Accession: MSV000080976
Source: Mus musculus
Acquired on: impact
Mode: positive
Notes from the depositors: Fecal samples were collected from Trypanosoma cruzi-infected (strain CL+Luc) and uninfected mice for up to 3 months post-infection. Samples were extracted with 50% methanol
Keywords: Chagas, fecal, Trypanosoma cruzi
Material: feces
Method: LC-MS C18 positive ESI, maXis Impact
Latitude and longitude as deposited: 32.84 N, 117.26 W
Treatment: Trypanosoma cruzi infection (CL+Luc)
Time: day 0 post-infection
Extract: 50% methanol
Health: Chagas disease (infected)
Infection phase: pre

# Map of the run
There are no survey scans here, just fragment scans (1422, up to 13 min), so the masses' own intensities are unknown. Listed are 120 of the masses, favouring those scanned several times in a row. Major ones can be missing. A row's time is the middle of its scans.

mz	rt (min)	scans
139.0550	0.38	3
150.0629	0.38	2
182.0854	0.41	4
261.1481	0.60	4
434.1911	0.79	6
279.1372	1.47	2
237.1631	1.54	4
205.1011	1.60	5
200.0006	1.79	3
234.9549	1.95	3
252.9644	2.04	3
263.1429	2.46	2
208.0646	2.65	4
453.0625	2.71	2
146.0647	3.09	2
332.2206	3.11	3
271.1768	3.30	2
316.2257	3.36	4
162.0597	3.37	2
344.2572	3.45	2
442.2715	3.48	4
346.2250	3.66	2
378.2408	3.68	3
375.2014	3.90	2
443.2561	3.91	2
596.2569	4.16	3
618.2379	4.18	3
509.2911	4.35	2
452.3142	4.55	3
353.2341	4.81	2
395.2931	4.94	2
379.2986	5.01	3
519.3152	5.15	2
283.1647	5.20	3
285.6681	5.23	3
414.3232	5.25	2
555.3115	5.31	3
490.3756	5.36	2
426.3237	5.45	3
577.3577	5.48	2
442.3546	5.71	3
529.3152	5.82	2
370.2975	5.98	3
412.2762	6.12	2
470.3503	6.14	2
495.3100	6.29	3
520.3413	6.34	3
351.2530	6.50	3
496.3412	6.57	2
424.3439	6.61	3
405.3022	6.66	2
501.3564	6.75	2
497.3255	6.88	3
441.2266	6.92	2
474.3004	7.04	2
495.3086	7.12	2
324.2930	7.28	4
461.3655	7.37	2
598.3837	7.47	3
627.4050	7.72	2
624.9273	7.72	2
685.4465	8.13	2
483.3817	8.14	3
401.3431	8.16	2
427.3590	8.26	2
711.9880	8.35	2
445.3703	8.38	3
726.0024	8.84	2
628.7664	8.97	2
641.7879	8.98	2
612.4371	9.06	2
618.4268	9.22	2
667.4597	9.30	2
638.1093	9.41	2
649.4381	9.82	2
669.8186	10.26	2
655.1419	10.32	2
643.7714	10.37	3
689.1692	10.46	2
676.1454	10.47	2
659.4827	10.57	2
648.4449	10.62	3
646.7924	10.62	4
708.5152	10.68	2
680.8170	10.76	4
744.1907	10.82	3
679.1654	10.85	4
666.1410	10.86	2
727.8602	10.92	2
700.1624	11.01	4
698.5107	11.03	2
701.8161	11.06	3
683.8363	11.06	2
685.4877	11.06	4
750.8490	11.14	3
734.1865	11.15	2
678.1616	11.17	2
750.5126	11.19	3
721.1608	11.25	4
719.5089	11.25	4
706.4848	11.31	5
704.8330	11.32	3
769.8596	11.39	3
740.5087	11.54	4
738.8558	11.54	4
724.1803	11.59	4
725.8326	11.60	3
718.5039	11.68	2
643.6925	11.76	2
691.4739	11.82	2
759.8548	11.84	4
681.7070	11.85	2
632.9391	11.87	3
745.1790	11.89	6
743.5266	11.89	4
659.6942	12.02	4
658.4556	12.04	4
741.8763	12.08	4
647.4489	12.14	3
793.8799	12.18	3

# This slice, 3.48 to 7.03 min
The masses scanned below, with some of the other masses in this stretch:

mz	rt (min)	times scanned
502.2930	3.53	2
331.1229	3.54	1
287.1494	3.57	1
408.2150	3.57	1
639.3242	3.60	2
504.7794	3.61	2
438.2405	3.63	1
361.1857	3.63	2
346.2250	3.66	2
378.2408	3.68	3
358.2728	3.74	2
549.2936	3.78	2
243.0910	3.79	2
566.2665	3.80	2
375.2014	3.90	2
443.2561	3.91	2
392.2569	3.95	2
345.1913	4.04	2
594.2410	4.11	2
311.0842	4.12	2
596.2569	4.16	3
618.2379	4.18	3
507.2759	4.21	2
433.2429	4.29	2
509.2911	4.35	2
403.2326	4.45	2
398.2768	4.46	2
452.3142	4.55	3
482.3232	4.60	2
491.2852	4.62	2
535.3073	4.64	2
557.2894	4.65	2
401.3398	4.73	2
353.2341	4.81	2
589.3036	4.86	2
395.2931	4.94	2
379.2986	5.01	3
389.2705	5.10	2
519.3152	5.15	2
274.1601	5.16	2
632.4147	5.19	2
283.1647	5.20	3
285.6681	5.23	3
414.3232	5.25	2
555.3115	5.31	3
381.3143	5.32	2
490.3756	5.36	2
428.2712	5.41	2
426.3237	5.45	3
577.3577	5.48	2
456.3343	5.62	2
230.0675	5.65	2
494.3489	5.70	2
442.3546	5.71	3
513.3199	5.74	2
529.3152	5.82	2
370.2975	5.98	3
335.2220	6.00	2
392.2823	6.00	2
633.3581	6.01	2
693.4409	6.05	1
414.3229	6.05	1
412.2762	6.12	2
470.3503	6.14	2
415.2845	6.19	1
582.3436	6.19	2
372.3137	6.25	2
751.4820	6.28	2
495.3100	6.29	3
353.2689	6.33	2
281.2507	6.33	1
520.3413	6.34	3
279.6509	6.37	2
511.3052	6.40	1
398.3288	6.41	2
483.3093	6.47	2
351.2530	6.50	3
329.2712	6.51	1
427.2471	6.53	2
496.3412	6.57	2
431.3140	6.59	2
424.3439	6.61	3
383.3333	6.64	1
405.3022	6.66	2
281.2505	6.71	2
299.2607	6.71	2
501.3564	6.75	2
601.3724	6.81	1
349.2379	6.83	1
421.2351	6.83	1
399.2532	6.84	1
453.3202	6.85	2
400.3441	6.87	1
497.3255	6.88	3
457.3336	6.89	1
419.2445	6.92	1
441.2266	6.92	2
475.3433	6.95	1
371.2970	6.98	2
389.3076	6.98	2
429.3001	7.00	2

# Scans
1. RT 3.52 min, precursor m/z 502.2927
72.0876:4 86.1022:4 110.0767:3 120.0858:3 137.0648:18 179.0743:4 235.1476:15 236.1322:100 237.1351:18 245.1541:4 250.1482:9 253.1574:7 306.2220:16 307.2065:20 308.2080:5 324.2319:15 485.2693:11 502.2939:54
Tentative composition C27H40N3O6+.
Chance of each structure for C27H39N3O6 [M+H]+: COc1cc(CCC(=O)NCCCN(CCCCN)C(=O)CCc2ccc(O)c(OC)c2)ccc1O (in silico) (0.09) | COc1cc(CCC(=O)NCCCCNCCCNC(=O)CCc2ccc(O)c(OC)c2)ccc1O (in silico) (0.04) | none of these (0.87)
Assigned peaks: 236.1322 = C16H16N2+• | 253.1574 = C13H21N2O3+ | 306.2220 = C22H28N+ | 307.2065 = C22H27O+ | 485.2693 = C27H37N2O6+ loss of NH3 | 502.2939 = precursor

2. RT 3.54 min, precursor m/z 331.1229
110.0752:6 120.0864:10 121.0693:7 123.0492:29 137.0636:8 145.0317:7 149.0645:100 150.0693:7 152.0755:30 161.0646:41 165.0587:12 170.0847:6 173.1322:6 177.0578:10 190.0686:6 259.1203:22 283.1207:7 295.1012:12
Tentative formulas, best first: C16H19N4O2S+, score 0.09. Neutral losses: 2 H2O to 295.1012.

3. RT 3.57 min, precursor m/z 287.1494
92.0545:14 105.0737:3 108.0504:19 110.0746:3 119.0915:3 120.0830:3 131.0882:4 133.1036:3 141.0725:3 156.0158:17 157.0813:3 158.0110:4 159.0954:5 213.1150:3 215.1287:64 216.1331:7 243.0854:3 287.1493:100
C12H24NaO6+; most likely C12H24O6 as [M+Na]+. No structure assigned. Likely class: Carboxylic acids and derivatives. This scan alone may not settle the call.
Chance of each structure for C12H24O6 [M+Na]+: 3-[2-[2-(2-propoxyethoxy)ethoxy]ethoxy]propanoic acid, CCCOCCOCCOCCOCCC(=O)O (0.39) | none of these (0.61)
Assigned peaks: 215.1287 = C11H19O4+ | 243.0854 = C9H16NaO6+ loss of C3H8 | 287.1493 = precursor

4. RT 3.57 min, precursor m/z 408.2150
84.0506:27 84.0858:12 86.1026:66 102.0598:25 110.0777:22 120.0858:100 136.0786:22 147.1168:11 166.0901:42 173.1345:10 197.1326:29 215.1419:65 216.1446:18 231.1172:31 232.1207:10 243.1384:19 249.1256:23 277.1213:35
Composition C20H30N3O6+; not identified further. This scan alone may not settle the call.

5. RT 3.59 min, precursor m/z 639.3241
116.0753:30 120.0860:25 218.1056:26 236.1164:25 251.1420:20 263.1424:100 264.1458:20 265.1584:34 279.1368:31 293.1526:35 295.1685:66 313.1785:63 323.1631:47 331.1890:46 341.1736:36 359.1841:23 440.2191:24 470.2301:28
Tentative composition C30H47N4O11+.
Chance of each structure for C30H46N4O11 [M+H]+: CC(C)CC(NC(=O)C(NCC(=O)C(O)C(O)C(O)CO)C(C)O)C(=O)NC(Cc1ccccc1)C(=O)N1CCCC1C(=O)O (in silico) (0.14) | none of these (0.86)
Assigned peaks: 218.1056 = C12H14N2O2+• | 236.1164 = C12H16N2O3+• | 251.1420 = C13H19N2O3+ | 263.1424 = C14H19N2O3+ | 265.1584 = C17H19N3+• | 279.1368 = C14H19N2O4+ | 293.1526 = C15H21N2O4+ | 295.1685 = C15H23N2O4+ | 313.1785 = C15H25N2O5+ | 323.1631 = C16H23N2O5+ | 331.1890 = C15H27N2O6+ | 341.1736 = C16H25N2O6+ | 359.1841 = C16H27N2O7+

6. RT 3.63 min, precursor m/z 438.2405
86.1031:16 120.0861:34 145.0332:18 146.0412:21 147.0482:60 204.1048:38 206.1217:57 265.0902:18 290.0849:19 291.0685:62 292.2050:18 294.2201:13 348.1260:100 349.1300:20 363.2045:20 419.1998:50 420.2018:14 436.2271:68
Composition C25H32N3O4+; not identified further. This scan alone may not settle the call. Some main peaks are unassigned, so the spectrum may be mixed.

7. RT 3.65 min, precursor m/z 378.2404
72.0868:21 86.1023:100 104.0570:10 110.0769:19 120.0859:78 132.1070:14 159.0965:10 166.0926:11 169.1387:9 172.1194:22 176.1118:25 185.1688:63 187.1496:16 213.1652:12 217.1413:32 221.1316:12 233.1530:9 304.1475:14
Tentative composition C20H32N3O4+. Some main peaks are unassigned, so the spectrum may be mixed.

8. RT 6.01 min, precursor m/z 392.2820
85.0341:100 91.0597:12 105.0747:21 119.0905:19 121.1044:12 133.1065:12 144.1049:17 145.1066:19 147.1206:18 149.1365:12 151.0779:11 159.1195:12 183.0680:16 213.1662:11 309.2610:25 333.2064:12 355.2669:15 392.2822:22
Composition C23H38NO4+; not identified further. Some main peaks are unassigned, so the spectrum may be mixed.

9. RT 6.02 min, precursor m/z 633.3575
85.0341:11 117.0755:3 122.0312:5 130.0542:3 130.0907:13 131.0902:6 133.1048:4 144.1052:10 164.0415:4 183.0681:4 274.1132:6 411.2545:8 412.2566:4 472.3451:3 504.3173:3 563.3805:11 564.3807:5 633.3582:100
Neutral losses: C5H7NO3 to 504.3173.

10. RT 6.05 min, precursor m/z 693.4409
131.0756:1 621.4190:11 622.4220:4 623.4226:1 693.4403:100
C33H66NaO13+; most likely C33H66O13 as [M+Na]+. No structure assigned. This ion alone may not settle the call.
Assigned peaks: 621.4190 = C30H62NaO11+ loss of C3H4O2 | 693.4403 = precursor

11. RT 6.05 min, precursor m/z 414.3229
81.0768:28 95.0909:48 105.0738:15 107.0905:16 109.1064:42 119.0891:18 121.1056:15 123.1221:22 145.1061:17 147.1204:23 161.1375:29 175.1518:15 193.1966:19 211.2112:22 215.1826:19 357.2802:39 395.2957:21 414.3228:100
Tentative composition C23H44NO5+. Some main peaks are unassigned, so the spectrum may be mixed.

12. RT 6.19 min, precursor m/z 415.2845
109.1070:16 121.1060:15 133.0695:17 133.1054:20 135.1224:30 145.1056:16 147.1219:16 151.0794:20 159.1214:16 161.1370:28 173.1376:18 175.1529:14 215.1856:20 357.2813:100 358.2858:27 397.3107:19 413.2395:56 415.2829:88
Composition C24H40NaO4+; not identified further. This scan alone may not settle the call. Some main peaks are unassigned, so the spectrum may be mixed.

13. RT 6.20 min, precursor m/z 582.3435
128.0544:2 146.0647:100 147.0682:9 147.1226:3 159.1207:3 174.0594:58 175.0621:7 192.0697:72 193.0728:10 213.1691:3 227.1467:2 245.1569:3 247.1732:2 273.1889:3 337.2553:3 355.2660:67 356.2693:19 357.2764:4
Tentative composition C34H48NO7+. This scan alone may not settle the call.

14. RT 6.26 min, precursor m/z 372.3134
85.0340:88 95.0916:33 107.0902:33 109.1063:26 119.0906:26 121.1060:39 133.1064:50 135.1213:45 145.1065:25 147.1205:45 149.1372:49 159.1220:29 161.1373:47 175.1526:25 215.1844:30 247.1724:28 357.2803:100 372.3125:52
Tentative composition C21H42NO4+. Some main peaks are unassigned, so the spectrum may be mixed.

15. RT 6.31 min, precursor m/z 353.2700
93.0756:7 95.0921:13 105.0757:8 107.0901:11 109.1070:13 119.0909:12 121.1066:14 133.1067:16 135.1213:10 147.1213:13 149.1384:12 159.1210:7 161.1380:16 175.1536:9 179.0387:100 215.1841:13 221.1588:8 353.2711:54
Tentative composition C21H37O4+. This scan alone may not settle the call. Some main peaks are unassigned, so the spectrum may be mixed.

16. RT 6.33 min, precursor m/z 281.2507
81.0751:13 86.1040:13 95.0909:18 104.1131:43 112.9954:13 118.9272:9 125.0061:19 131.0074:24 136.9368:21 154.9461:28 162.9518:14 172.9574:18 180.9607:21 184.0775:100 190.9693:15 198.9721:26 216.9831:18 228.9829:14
Tentative composition C18H33O2+. The call may need more than this one scan. Some main peaks are unassigned, so the spectrum may be mixed.

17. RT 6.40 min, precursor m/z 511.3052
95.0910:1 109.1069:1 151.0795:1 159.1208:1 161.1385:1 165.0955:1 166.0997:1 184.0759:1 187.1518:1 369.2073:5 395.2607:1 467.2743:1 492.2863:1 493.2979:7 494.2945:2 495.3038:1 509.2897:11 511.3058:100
Tentative composition C29H44NaO6+. This scan alone may not settle the call.

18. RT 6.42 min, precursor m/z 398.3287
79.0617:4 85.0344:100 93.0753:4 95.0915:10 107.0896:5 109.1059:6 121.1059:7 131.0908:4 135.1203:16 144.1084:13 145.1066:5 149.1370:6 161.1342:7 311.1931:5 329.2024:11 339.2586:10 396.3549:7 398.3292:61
Composition C23H44NO4+; not identified further. Some main peaks are unassigned, so the spectrum may be mixed.

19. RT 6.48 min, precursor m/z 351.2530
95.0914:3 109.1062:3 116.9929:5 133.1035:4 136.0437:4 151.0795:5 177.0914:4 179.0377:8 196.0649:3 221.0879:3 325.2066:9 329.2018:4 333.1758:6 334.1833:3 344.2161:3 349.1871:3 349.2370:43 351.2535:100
Composition C19H36NaO4+; not identified further. This ion alone may not settle the call.

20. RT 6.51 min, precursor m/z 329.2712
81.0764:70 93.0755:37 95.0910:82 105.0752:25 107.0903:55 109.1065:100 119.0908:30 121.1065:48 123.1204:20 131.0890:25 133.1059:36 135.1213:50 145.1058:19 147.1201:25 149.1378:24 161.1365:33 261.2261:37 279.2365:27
Composition C19H37O4+; not identified further. Some main peaks are unassigned, so the spectrum may be mixed.

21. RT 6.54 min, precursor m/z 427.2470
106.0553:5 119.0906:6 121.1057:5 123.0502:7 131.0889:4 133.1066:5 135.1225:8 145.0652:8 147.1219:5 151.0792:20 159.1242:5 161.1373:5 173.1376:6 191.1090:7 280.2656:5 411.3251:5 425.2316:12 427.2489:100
Tentative composition C24H36NaO5+. This scan alone may not settle the call.

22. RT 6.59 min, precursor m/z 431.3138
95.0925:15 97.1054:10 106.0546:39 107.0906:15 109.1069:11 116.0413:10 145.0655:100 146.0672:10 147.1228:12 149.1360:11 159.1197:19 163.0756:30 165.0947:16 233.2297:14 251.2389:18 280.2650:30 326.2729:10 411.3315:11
Tentative composition C22H43N2O6+.
Assigned peaks: 145.0655 = C10H9O+ | 163.0756 = C10H11O2+ | 251.2389 = C17H31O+ | 280.2650 = C18H34NO+ | 326.2729 = C19H36NO3+

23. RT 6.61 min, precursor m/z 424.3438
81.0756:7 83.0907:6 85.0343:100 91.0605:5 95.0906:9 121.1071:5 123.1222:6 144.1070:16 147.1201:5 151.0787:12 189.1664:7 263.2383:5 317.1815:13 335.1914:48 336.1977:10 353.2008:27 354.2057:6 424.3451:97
Tentative composition C25H46NO4+. Some main peaks are unassigned, so the spectrum may be mixed.

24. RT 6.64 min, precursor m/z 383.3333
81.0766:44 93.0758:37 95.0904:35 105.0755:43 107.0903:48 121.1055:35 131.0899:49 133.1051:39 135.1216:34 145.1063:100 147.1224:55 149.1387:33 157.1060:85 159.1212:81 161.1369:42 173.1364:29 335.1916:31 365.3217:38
Composition C27H43O+; not identified further. Some main peaks are unassigned, so the spectrum may be mixed.

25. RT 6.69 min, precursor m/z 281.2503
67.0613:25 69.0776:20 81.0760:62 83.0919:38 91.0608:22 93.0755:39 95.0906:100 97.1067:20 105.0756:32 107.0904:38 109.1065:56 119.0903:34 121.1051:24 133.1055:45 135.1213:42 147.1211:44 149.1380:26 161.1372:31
Composition C18H33O2+; not identified further. Some main peaks are unassigned, so the spectrum may be mixed.

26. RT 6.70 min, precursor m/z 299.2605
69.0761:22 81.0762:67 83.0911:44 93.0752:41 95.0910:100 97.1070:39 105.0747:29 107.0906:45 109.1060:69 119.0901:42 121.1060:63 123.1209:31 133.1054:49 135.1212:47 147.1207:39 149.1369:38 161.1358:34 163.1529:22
Composition C18H35O3+; not identified further. This scan alone may not settle the call. Some main peaks are unassigned, so the spectrum may be mixed.

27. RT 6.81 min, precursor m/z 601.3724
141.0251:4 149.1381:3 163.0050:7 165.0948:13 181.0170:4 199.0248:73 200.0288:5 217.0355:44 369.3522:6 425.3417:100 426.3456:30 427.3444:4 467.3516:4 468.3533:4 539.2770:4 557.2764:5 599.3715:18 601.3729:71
Tentative composition C33H54NaO8+. This ion alone may not settle the call.
Assigned peaks: 199.0248 = C8H7O6+ | 217.0355 = C8H9O7+ | 425.3417 = C27H46NaO2+ | 601.3729 = precursor

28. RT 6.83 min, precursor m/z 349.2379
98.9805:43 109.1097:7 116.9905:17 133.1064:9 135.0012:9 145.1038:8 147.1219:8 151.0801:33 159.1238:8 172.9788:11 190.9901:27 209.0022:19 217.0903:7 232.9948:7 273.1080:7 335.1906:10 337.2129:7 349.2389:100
Tentative composition C21H33O4+. This scan alone may not settle the call. Some main peaks are unassigned, so the spectrum may be mixed.

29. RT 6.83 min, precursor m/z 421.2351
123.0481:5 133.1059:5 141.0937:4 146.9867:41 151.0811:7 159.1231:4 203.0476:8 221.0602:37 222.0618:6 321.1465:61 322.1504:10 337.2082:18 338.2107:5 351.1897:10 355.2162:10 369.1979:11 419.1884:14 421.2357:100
Tentatively Tri(butoxyethyl)phosphate, CCCCOCCOP(=O)(OCCOCCCC)OCCOCCCC (C18H39O7P, [M+Na]+).

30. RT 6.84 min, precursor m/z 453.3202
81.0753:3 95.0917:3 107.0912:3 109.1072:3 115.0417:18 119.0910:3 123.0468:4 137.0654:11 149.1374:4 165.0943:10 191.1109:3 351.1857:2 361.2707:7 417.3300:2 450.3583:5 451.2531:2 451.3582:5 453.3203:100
Composition C24H46NaO6+; not identified further. This scan alone may not settle the call.

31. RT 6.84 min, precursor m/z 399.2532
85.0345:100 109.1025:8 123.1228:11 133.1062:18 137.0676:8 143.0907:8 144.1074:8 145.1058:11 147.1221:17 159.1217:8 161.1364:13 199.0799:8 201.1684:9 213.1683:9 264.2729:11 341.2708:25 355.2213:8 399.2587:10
Appears at about the same time as scan 29, and together they fit one molecule, C18H39O7P, as [M+Na]+ there and [M+H]+ here. So this ion is probably C18H40O7P+.

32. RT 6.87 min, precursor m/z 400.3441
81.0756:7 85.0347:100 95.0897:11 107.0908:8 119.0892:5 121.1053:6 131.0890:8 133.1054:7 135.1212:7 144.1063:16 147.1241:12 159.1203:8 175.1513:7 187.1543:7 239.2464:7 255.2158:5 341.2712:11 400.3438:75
Composition C23H46NO4+; not identified further. Some main peaks are unassigned, so the spectrum may be mixed.

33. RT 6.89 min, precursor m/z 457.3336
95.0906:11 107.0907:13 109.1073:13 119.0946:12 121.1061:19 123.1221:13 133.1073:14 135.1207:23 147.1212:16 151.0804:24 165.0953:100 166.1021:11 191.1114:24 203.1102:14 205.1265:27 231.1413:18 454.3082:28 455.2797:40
Tentative composition C29H45O4+. Some main peaks are unassigned, so the spectrum may be mixed.

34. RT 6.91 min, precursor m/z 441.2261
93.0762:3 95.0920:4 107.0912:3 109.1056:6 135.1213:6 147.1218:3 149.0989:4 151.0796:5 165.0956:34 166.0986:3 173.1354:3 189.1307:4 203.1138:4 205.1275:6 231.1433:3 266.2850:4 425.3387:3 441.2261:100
Composition C24H34NaO6+; not identified further. This scan alone may not settle the call.

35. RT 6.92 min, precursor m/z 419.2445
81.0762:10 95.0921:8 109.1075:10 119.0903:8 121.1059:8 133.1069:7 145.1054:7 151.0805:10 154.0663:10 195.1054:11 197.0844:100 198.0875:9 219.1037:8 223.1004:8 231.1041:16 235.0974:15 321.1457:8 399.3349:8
Tentative composition C24H35O6+. This scan alone may not settle the call. Some main peaks are unassigned, so the spectrum may be mixed.

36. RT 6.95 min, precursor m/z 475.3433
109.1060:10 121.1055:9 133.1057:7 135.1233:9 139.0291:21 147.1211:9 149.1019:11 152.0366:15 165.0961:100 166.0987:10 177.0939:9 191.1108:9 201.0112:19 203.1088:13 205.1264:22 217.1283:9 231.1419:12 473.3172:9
Tentative composition C29H47O5+. Some main peaks are unassigned, so the spectrum may be mixed.

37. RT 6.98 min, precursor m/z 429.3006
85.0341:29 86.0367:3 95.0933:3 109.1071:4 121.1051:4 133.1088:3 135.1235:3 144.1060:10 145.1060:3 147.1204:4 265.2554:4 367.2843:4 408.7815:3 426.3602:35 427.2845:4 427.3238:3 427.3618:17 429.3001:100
C25H42NaO4+; most likely C25H42O4 as [M+Na]+. No structure assigned.

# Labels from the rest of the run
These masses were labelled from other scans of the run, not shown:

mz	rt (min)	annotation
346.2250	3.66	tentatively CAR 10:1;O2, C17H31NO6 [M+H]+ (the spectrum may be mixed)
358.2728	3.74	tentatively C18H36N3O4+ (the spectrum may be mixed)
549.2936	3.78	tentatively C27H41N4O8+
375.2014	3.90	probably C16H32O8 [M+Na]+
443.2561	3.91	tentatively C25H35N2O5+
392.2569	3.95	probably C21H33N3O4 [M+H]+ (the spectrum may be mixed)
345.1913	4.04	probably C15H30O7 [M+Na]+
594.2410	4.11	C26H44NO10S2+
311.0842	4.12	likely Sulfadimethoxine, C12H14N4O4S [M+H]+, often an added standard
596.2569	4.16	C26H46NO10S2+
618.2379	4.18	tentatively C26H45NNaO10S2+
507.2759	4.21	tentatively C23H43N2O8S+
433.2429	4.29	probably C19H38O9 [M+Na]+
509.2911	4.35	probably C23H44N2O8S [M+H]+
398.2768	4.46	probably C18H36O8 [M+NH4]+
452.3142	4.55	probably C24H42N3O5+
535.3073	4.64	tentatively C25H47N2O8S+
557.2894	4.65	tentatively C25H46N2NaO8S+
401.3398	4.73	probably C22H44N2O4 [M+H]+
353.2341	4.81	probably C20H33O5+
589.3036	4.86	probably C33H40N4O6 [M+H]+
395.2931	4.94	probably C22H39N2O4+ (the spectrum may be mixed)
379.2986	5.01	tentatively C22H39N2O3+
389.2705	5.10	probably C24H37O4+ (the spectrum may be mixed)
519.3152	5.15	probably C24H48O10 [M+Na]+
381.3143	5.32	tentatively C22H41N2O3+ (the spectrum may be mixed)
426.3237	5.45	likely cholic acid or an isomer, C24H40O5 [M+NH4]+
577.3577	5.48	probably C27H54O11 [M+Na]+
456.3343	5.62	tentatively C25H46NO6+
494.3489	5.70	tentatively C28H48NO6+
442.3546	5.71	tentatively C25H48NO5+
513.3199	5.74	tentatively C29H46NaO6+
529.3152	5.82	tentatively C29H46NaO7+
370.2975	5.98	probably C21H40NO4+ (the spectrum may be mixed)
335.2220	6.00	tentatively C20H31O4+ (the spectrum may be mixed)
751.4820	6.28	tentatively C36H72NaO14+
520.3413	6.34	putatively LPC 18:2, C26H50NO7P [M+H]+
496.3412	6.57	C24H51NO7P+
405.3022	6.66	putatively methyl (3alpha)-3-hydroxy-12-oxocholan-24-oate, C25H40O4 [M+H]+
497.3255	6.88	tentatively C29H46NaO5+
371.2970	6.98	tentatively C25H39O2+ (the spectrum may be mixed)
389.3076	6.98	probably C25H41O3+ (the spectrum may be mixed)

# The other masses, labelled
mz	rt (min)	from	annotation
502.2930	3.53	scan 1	tentatively C27H40N3O6+
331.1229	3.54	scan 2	not assigned
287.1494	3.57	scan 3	probably C12H24O6 [M+Na]+
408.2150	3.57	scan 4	probably C20H30N3O6+
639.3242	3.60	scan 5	tentatively C30H47N4O11+
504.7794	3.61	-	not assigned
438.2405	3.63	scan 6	probably C25H32N3O4+ (the spectrum may be mixed)
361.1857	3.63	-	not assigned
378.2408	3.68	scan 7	tentatively C20H32N3O4+ (the spectrum may be mixed)
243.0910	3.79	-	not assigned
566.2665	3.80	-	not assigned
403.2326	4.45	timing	probably [M+Na]+ of the molecule that gives 398.2768 (C18H36O8)
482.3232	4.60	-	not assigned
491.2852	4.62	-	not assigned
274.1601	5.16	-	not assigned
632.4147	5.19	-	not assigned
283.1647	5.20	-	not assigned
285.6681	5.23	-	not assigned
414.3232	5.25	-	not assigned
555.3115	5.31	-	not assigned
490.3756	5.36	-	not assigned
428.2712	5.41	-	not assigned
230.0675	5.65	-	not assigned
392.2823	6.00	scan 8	probably C23H38NO4+ (the spectrum may be mixed)
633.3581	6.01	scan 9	not assigned
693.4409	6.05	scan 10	probably C33H66O13 [M+Na]+
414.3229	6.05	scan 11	tentatively C23H44NO5+ (the spectrum may be mixed)
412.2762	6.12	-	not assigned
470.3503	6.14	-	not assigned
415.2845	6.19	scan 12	probably C24H40NaO4+ (the spectrum may be mixed)
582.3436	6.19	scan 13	tentatively C34H48NO7+
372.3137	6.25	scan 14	tentatively C21H42NO4+ (the spectrum may be mixed)
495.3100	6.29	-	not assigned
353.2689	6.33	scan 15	tentatively C21H37O4+ (the spectrum may be mixed)
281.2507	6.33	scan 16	tentatively C18H33O2+ (the spectrum may be mixed)
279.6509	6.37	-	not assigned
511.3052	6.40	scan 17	tentatively C29H44NaO6+
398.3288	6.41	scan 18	probably C23H44NO4+ (the spectrum may be mixed)
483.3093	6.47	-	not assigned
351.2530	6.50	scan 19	probably C19H36NaO4+
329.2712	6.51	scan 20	probably C19H37O4+ (the spectrum may be mixed)
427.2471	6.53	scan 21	tentatively C24H36NaO5+
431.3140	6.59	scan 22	tentatively C22H43N2O6+
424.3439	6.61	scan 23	tentatively C25H46NO4+ (the spectrum may be mixed)
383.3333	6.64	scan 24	probably C27H43O+ (the spectrum may be mixed)
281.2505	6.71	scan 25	probably C18H33O2+ (the spectrum may be mixed)
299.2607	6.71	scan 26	probably C18H35O3+ (the spectrum may be mixed)
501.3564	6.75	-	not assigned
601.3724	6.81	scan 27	tentatively C33H54NaO8+
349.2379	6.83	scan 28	tentatively C21H33O4+ (the spectrum may be mixed)
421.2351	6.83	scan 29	tentatively Tri(butoxyethyl)phosphate, C18H39O7P [M+Na]+, usually a lab contaminant
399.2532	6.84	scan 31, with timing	probably [M+H]+ of the molecule that gives 421.2351 (tentatively Tri(butoxyethyl)phosphate), usually a lab contaminant
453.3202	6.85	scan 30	probably C24H46NaO6+
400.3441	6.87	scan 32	probably C23H46NO4+ (the spectrum may be mixed)
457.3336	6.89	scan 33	tentatively C29H45O4+ (the spectrum may be mixed)
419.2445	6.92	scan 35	tentatively C24H35O6+ (the spectrum may be mixed)
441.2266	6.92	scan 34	probably C24H34NaO6+
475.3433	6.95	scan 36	tentatively C29H47O5+ (the spectrum may be mixed)
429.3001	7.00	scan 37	probably C25H42O4 [M+Na]+

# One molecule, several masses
- At 4.46 min, 2 masses probably come from one molecule, C18H36O8: 398.2768 [M+NH4]+ and 403.2326 [M+Na]+.
- At 6.83 min, 2 masses probably come from one molecule, tentatively Tri(butoxyethyl)phosphate (C18H39O7P), usually a lab contaminant: 421.2351 [M+Na]+ and 399.2532 [M+H]+.